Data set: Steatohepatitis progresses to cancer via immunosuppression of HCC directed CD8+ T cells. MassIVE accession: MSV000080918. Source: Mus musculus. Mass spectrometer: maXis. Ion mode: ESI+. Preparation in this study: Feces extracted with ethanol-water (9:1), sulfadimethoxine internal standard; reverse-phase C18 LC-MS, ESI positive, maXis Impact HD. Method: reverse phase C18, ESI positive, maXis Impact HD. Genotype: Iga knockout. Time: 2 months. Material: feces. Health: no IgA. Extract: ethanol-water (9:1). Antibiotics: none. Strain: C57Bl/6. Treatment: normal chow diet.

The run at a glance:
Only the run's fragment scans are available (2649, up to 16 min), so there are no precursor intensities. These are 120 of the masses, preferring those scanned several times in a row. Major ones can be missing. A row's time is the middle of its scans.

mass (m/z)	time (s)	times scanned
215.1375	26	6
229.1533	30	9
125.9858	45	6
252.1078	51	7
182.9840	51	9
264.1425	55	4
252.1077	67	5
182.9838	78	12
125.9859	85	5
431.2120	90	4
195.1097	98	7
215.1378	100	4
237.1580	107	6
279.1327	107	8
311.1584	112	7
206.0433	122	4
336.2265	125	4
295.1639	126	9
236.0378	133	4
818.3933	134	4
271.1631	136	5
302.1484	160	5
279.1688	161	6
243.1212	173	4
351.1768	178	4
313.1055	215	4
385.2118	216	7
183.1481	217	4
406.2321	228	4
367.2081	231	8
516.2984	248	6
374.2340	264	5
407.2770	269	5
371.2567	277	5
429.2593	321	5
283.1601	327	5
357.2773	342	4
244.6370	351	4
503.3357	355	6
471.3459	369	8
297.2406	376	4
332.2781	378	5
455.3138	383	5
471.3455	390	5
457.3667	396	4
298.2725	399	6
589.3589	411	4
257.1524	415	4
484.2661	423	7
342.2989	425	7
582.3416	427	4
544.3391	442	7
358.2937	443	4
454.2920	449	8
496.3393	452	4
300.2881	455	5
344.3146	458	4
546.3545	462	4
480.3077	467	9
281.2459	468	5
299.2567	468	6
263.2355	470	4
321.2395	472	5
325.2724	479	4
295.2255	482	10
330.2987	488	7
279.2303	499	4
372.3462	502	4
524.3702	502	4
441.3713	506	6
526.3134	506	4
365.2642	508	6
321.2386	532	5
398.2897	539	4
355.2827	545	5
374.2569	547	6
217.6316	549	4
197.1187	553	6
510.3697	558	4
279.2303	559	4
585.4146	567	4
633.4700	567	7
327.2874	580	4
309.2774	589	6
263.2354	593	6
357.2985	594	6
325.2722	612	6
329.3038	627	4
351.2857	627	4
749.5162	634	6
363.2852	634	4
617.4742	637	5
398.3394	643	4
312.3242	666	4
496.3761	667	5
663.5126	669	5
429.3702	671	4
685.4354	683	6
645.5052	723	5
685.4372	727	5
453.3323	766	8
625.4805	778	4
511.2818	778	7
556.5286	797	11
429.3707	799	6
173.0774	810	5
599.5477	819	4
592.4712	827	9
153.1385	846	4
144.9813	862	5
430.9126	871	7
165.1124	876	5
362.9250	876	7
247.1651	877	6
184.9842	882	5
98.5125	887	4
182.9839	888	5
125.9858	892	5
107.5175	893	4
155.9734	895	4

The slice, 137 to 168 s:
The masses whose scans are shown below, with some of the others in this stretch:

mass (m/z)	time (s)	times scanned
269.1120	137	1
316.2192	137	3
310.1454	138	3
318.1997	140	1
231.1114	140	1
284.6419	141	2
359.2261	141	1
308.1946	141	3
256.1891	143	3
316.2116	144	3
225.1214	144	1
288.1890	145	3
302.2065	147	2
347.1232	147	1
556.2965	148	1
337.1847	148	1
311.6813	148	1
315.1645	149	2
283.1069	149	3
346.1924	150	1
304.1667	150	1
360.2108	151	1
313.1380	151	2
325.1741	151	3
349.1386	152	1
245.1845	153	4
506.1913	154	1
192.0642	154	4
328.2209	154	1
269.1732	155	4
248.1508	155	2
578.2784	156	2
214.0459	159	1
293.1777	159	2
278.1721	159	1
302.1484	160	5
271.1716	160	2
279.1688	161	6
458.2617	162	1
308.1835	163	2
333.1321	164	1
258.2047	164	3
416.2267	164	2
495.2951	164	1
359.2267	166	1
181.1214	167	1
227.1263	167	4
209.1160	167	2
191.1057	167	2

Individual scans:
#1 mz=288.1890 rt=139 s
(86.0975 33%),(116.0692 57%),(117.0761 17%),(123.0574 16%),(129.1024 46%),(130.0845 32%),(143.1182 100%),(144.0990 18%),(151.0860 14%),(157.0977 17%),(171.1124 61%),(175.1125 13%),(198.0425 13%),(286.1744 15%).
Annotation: C13H26N3O4+; most likely C13H25N3O4 as [M+H]+. No structure assigned. This scan alone may not settle the call.
Annotated peaks: 175.1125 = C12H15O+ | 171.1124 = C8H15N2O2+ | 157.0977 = C7H13N2O2+ | 151.0860 = C8H11N2O+ | 143.1182 = C7H15N2O+ | 130.0845 = C6H12NO2+ | 129.1024 = C6H13N2O+ | 116.0692 = C5H10NO2+ | 86.0975 = C5H12N+
Ranked candidates for C13H25N3O4 [M+H]+: Gly-Ile-Val, CCC(C)C(NC(=O)CN)C(=O)NC(C(=O)O)C(C)C (12%) | Val-Gly-Ile, CCC(C)C(NC(=O)CNC(=O)C(N)C(C)C)C(=O)O (7%) | Gly-Val-Ile, CCC(C)C(NC(=O)C(NC(=O)CN)C(C)C)C(=O)O (4%) | Ile-Gly-Val, CCC(C)C(N)C(=O)NCC(=O)NC(C(=O)O)C(C)C (3%) | Val-Gly-Leu, CC(C)CC(NC(=O)CNC(=O)C(N)C(C)C)C(=O)O (3%) | something else (71%)

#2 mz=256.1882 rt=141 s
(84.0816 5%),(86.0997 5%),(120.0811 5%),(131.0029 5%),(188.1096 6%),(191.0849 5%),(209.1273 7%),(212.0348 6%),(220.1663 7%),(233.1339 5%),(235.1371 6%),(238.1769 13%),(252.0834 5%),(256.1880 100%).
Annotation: Best ion formula, uncertain: C14H26NO3+. This scan alone may not settle the call.

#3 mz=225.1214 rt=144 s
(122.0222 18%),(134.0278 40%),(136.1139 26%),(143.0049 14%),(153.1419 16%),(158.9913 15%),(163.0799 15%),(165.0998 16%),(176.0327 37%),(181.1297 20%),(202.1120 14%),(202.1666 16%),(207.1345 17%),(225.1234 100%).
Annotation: Best ion formula, uncertain: C11H17N2O3+. This scan alone may not settle the call. Some main peaks are unassigned, so the spectrum may be mixed.

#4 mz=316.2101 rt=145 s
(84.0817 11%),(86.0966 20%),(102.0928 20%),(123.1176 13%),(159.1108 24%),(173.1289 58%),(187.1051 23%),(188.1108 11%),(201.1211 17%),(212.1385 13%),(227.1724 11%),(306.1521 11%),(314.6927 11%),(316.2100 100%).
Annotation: Best ion formula, uncertain: C16H30NO5+. This scan alone may not settle the call.

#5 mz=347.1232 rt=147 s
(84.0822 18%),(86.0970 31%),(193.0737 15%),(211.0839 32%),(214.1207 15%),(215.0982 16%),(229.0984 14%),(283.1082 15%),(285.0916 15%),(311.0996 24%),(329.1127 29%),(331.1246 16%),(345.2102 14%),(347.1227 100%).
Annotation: Best ion formula, uncertain: C17H19N2O6+.
Annotated peaks: 347.1227 = precursor | 329.1127 = C17H17N2O5+ | 311.0996 = C17H15N2O4+ | 283.1082 = C16H15N2O3+ | 214.1207 = C14H16NO+ | 211.0839 = C13H11N2O+ | 193.0737 = C13H9N2+ | 86.0970 = C5H12N+
Ranked candidates for C17H18N2O6 [M+H]+: Nifedipine, COC(=O)C1=C(C)NC(C)=C(C(=O)OC)C1c1ccccc1[N+](=O)[O-] (26%) | O=C(O)CCC(=O)c1c(CO)c2cc(C3CCOC3)cnc2[nH]c1=O (4%) | something else (70%)

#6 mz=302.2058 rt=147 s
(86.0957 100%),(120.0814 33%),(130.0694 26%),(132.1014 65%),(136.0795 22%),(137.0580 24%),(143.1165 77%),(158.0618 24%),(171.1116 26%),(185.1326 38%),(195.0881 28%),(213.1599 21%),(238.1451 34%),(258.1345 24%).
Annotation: C14H28N3O4+; most likely C14H27N3O4 as [M+H]+. No structure assigned. This scan alone may not settle the call.
Annotated peaks: 213.1599 = C11H21N2O2+ | 171.1116 = C8H15N2O2+ | 143.1165 = C7H15N2O+ | 137.0580 = C8H9O2+ | 132.1014 = C6H14NO2+ | 120.0814 = C8H10N+ | 86.0957 = C5H12N+
Ranked candidates for C14H27N3O4 [M+H]+: Ala-Leu-Val, CC(C)CC(NC(=O)C(C)N)C(=O)NC(C(=O)O)C(C)C (16%) | Ala-Ile-Val, CCC(C)C(NC(=O)C(C)N)C(=O)NC(C(=O)O)C(C)C (8%) | Ala-Val-Leu, CC(C)CC(NC(=O)C(NC(=O)C(C)N)C(C)C)C(=O)O (3%) | something else (73%)

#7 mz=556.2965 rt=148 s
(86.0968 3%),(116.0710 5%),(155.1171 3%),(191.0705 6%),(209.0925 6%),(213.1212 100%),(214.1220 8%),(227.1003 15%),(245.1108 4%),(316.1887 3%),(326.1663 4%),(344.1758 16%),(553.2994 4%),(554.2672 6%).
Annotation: C25H42N5O9+; most likely C25H41N5O9 as [M+H]+. No structure assigned.
Annotated peaks: 344.1758 = C10H26N5O8+ | 245.1108 = C10H17N2O5+ | 227.1003 = C10H15N2O4+ | 213.1212 = C10H17N2O3+ | 209.0925 = C10H13N2O3+ | 191.0705 = C11H11O3+ | 116.0710 = C5H10NO2+
Ranked candidates for C25H41N5O9 [M+H]+: CC(=O)NC(C(=O)NC(C(=O)NC(C(=O)N1CCCC1C(=O)N1CCCC1C(=O)O)C(C)C)C(C)O)C(C)O (in silico) (21%) | something else (79%)

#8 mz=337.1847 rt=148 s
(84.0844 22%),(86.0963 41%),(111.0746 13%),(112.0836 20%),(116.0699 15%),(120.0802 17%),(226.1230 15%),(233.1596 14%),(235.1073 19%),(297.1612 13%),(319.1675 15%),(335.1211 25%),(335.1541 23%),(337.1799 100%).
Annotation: Fragments with one fitting formula: 120.0802 C8H10N+, 116.0699 C5H10NO2+, 86.0963 C5H12N+. Often a marker: 120.0802 (phenylalanine immonium), 86.0963 (leucine or isoleucine immonium); isomers are possible. Formula: undetermined. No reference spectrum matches.

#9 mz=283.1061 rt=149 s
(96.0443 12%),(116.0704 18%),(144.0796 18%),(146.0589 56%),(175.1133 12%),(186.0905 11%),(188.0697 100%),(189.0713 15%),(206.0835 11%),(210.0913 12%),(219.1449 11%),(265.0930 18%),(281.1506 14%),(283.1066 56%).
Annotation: C16H15N2O3+; most likely C16H14N2O3 as [M+H]+. No structure assigned.
Annotated peaks: 283.1066 = precursor | 265.0930 = C16H13N2O2+ | 210.0913 = C14H12NO+ | 188.0697 = C11H10NO2+ | 186.0905 = C12H12NO+ | 146.0589 = C9H8NO+ | 144.0796 = C10H10N+ | 96.0443 = C5H6NO+

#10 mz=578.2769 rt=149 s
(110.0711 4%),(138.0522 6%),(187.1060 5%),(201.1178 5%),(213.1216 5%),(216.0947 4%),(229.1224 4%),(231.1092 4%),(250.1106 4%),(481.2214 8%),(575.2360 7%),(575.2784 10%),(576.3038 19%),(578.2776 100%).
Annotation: C25H41N5NaO9+; most likely C25H41N5O9 as [M+Na]+. No structure assigned. This ion alone may not settle the call.
Annotated peaks: 578.2776 = precursor | 481.2214 = C20H34N4NaO8+ | 229.1224 = C15H17O2+ | 138.0522 = C5H9NNaO2+ | 110.0711 = C5H8N3+

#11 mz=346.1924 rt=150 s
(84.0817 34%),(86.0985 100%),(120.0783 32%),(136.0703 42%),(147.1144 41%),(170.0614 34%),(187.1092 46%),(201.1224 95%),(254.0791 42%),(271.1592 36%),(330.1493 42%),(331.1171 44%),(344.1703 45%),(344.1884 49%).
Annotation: Best ion formula, uncertain: C15H28N3O6+. This scan alone may not settle the call.

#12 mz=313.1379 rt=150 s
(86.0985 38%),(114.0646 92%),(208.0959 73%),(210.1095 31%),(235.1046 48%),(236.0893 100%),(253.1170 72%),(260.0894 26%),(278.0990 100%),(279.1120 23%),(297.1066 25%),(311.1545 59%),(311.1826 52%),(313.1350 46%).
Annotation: Best ion formula, uncertain: C14H21N2O6+. This scan alone may not settle the call.
Annotated peaks: 313.1350 = precursor | 297.1066 = C13H17N2O6+ | 278.0990 = C14H16NO5+ | 260.0894 = C14H14NO4+ | 253.1170 = C12H17N2O4+ | 236.0893 = C12H14NO4+ | 235.1046 = C12H15N2O3+ | 210.1095 = C11H16NO3+ | 208.0959 = C11H14NO3+

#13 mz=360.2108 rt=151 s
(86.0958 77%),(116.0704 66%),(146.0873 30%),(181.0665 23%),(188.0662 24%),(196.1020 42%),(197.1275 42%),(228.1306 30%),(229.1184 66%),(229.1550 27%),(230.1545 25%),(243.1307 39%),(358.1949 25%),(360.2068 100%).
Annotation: Fragments with one fitting formula: 116.0704 C5H10NO2+, 86.0958 C5H12N+. Often a marker: 86.0958 (leucine or isoleucine immonium); isomers are possible. Ranked ion formulas (unconfirmed): C16H30N3O6+ 0.10. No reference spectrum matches.

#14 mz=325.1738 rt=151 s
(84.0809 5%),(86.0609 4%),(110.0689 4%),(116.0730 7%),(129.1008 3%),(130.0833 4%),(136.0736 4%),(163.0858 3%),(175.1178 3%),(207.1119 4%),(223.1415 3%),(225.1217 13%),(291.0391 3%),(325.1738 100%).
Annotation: Fragments with one fitting formula: 86.0609 C4H8NO+, 84.0809 C5H10N+. Often a marker: 84.0809 (lysine or pipecolate immonium); isomers are possible. Formula: undetermined. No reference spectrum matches.

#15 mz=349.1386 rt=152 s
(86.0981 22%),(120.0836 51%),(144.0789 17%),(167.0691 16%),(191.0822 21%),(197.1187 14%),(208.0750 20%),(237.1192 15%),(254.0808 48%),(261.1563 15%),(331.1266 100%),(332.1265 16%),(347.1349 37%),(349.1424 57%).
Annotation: Mass differences fit H2O to 331.1266. Formula: undetermined. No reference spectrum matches.

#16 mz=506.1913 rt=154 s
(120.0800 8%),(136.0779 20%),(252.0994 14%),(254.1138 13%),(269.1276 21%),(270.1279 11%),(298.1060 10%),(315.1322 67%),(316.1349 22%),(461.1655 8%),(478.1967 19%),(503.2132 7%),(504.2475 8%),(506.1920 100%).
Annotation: C27H28N3O7+; most likely C27H27N3O7 as [M+H]+. No structure assigned. Class: Carboxylic acids and derivatives. This scan alone may not settle the call.
Annotated peaks: 506.1920 = precursor | 478.1967 = C26H28N3O6+ | 461.1655 = C26H25N2O6+ | 315.1322 = C17H19N2O4+ | 298.1060 = C17H16NO4+ | 269.1276 = C16H17N2O2+ | 252.0994 = C16H14NO2+ | 120.0800 = C8H10N+
Ranked candidates for C27H27N3O7 [M+H]+: NC1Cc2ccc(O)c(c2)Oc2ccc(cc2)CC(C(=O)O)NC(=O)C(Cc2ccc(O)cc2)NC1=O (in silico) (12%) | something else (88%)

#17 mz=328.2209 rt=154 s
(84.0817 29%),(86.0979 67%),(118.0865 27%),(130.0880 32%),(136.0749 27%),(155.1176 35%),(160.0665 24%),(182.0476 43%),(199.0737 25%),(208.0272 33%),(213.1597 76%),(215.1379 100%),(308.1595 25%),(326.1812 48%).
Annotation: Fragments with one fitting formula: 118.0865 C5H12NO2+, 84.0817 C5H10N+. Often a marker: 84.0817 (lysine or pipecolate immonium); isomers are possible. Formula: undetermined. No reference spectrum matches.

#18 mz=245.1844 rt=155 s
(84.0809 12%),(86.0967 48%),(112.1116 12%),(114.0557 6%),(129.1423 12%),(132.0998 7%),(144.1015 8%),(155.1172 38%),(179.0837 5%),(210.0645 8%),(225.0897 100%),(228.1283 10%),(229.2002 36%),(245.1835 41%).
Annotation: C12H25N2O3+; most likely C12H24N2O3 as [M+H]+. No structure assigned.

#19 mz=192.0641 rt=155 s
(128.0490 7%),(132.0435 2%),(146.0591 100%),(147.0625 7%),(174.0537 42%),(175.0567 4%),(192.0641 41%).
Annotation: Composition C10H10NO3+; not identified further. Class: Indoles and derivatives.
Annotated peaks: 192.0641 = precursor | 174.0537 = C10H8NO2+ | 146.0591 = C9H8NO+ | 128.0490 = C9H6N+

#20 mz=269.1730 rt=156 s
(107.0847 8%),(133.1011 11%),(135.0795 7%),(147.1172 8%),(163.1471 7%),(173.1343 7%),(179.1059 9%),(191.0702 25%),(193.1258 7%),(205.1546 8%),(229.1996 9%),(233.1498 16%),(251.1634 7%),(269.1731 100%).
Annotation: Mass differences fit H2O to 251.1634. Fragments with one fitting formula: 133.1011 C10H13+. Formula: undetermined. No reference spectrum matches.

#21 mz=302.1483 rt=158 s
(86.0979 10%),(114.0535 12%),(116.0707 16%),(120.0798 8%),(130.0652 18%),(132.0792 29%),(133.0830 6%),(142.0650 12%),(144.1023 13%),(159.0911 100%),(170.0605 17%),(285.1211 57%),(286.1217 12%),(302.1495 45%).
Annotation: Likely trp-pro, NC(Cc1c[nH]c2ccccc12)C(=O)N1CCCC1C(=O)O or a close isomer (C16H19N3O3, [M+H]+). Class: Carboxylic acids and derivatives.
Annotated peaks: 302.1495 = precursor | 285.1211 = C16H17N2O3+ | 170.0605 = C11H8NO+ | 159.0911 = C10H11N2+ | 144.1023 = C7H14NO2+ | 142.0650 = C10H8N+ | 132.0792 = C9H10N+ | 130.0652 = C9H8N+ | 120.0798 = C8H10N+ | 116.0707 = C5H10NO2+ | 114.0535 = C5H8NO2+

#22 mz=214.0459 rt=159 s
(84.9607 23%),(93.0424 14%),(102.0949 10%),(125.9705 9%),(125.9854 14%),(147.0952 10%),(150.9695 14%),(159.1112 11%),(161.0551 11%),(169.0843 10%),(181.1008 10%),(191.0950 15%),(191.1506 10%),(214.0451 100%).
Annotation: Composition C10H9NNaO3+; not identified further. This ion alone may not settle the call.

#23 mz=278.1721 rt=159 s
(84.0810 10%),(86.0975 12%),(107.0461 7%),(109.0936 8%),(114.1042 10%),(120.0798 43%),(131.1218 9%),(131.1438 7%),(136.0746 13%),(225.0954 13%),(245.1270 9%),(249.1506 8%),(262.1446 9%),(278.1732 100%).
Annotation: Fragments with one fitting formula: 131.1438 C8H19O+, 86.0975 C5H12N+, 84.0810 C5H10N+. Often a marker: 86.0975 (leucine or isoleucine immonium), 84.0810 (lysine or pipecolate immonium); isomers are possible. Ranked ion formulas (unconfirmed): C16H24NO3+ 0.43. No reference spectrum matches.

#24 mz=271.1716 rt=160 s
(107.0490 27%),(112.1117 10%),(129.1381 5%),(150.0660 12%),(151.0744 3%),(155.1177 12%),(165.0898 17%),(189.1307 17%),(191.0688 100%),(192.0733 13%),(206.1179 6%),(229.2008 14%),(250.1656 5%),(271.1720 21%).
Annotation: Fragments with one fitting formula: 129.1381 C7H17N2+, 112.1117 C7H14N+. Formula: undetermined. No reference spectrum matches.

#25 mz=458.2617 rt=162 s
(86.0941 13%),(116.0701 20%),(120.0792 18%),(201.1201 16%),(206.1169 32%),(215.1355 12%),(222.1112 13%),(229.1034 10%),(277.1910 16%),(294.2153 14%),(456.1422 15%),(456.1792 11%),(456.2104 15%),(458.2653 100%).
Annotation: Best ion formula, uncertain: C25H36N3O5+. This scan alone may not settle the call.

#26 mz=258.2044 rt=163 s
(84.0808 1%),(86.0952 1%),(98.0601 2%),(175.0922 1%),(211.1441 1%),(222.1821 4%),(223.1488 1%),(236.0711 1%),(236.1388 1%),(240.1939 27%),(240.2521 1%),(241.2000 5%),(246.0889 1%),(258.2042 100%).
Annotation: C14H28NO3+; most likely C14H27NO3 as [M+H]+. No structure assigned.
Annotated peaks: 258.2042 = precursor | 240.1939 = C14H26NO2+ | 222.1821 = C14H24NO+ | 98.0601 = C5H8NO+ | 86.0952 = C5H12N+
Ranked candidates for C14H27NO3 [M+H]+: CC1NC(CCCCCCCC(=O)O)CCC1O (20%) | something else (80%)

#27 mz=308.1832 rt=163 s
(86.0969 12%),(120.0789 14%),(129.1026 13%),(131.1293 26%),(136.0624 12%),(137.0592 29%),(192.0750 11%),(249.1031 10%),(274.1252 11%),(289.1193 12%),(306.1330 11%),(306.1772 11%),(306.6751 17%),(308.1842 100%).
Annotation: Best ion formula, uncertain: C17H26NO4+. This scan alone may not settle the call.

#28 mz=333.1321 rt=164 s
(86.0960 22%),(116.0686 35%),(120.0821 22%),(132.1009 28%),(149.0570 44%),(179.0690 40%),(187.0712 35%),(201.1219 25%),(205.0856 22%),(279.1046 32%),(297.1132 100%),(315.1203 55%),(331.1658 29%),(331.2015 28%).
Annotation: Mass differences fit H2O to 315.1203, 2 H2O to 297.1132. Fragments with one fitting formula: 116.0686 C5H10NO2+, 86.0960 C5H12N+. Often a marker: 86.0960 (leucine or isoleucine immonium); isomers are possible. Formula: undetermined. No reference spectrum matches.

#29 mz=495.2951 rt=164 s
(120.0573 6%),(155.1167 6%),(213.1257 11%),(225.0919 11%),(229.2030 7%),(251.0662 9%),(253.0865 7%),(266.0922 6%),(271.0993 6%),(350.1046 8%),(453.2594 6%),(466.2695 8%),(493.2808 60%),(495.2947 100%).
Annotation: Best ion formula, uncertain: C28H39N4O4+. This scan alone may not settle the call.

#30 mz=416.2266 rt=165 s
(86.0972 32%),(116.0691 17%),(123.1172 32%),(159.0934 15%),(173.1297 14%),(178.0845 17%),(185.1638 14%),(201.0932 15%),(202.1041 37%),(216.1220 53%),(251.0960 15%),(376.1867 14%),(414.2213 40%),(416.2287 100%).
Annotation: Fragments with one fitting formula: 123.1172 C9H15+, 116.0691 C5H10NO2+, 86.0972 C5H12N+. Often a marker: 86.0972 (leucine or isoleucine immonium); isomers are possible. Formula: undetermined. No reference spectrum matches.

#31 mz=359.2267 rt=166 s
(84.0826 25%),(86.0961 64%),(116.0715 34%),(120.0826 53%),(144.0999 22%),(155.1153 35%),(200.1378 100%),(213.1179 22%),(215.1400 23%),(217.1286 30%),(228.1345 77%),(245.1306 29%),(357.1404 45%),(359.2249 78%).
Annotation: C16H31N4O5+; most likely C16H30N4O5 as [M+H]+. No structure assigned. This scan alone may not settle the call.
Annotated peaks: 359.2249 = precursor | 217.1286 = C8H17N4O3+ | 213.1179 = C5H17N4O5+ | 200.1378 = C9H18N3O2+ | 116.0715 = C5H10NO2+ | 86.0961 = C5H12N+

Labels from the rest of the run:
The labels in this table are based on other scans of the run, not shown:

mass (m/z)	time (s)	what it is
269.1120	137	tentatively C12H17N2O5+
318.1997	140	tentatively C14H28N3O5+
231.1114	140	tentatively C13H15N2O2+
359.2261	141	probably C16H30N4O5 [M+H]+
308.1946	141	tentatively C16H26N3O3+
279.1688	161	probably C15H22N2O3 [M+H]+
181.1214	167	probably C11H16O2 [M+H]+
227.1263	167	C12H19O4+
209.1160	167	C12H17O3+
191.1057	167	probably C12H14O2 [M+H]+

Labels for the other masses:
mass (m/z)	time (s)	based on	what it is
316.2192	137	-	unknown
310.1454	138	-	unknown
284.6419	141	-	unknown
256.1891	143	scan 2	tentatively C14H26NO3+
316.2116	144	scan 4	tentatively C16H30NO5+
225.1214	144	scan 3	tentatively C11H17N2O3+ (the spectrum may be mixed)
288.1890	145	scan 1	probably C13H25N3O4 [M+H]+
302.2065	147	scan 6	probably C14H27N3O4 [M+H]+
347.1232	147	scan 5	tentatively C17H19N2O6+
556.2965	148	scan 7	probably C25H41N5O9 [M+H]+
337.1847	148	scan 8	unknown
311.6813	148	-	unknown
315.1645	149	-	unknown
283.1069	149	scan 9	probably C16H14N2O3 [M+H]+
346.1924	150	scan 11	tentatively C15H28N3O6+
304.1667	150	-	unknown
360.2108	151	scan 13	unknown
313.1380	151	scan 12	tentatively C14H21N2O6+
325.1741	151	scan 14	unknown
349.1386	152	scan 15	unknown
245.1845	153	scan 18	probably C12H24N2O3 [M+H]+
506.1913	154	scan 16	probably C27H27N3O7 [M+H]+
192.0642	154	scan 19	C10H10NO3+
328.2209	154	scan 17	unknown
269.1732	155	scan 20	unknown
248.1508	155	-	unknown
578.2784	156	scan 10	probably C25H41N5O9 [M+Na]+
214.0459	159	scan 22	probably C10H9NNaO3+
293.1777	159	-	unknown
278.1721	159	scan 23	unknown
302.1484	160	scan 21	likely trp-pro or an isomer, C16H19N3O3 [M+H]+
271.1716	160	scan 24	unknown
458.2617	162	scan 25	tentatively C25H36N3O5+
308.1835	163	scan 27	tentatively C17H26NO4+
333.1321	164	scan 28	unknown
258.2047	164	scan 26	probably C14H27NO3 [M+H]+
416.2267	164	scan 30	unknown
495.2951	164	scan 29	tentatively C28H39N4O4+
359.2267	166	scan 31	probably C16H30N4O5 [M+H]+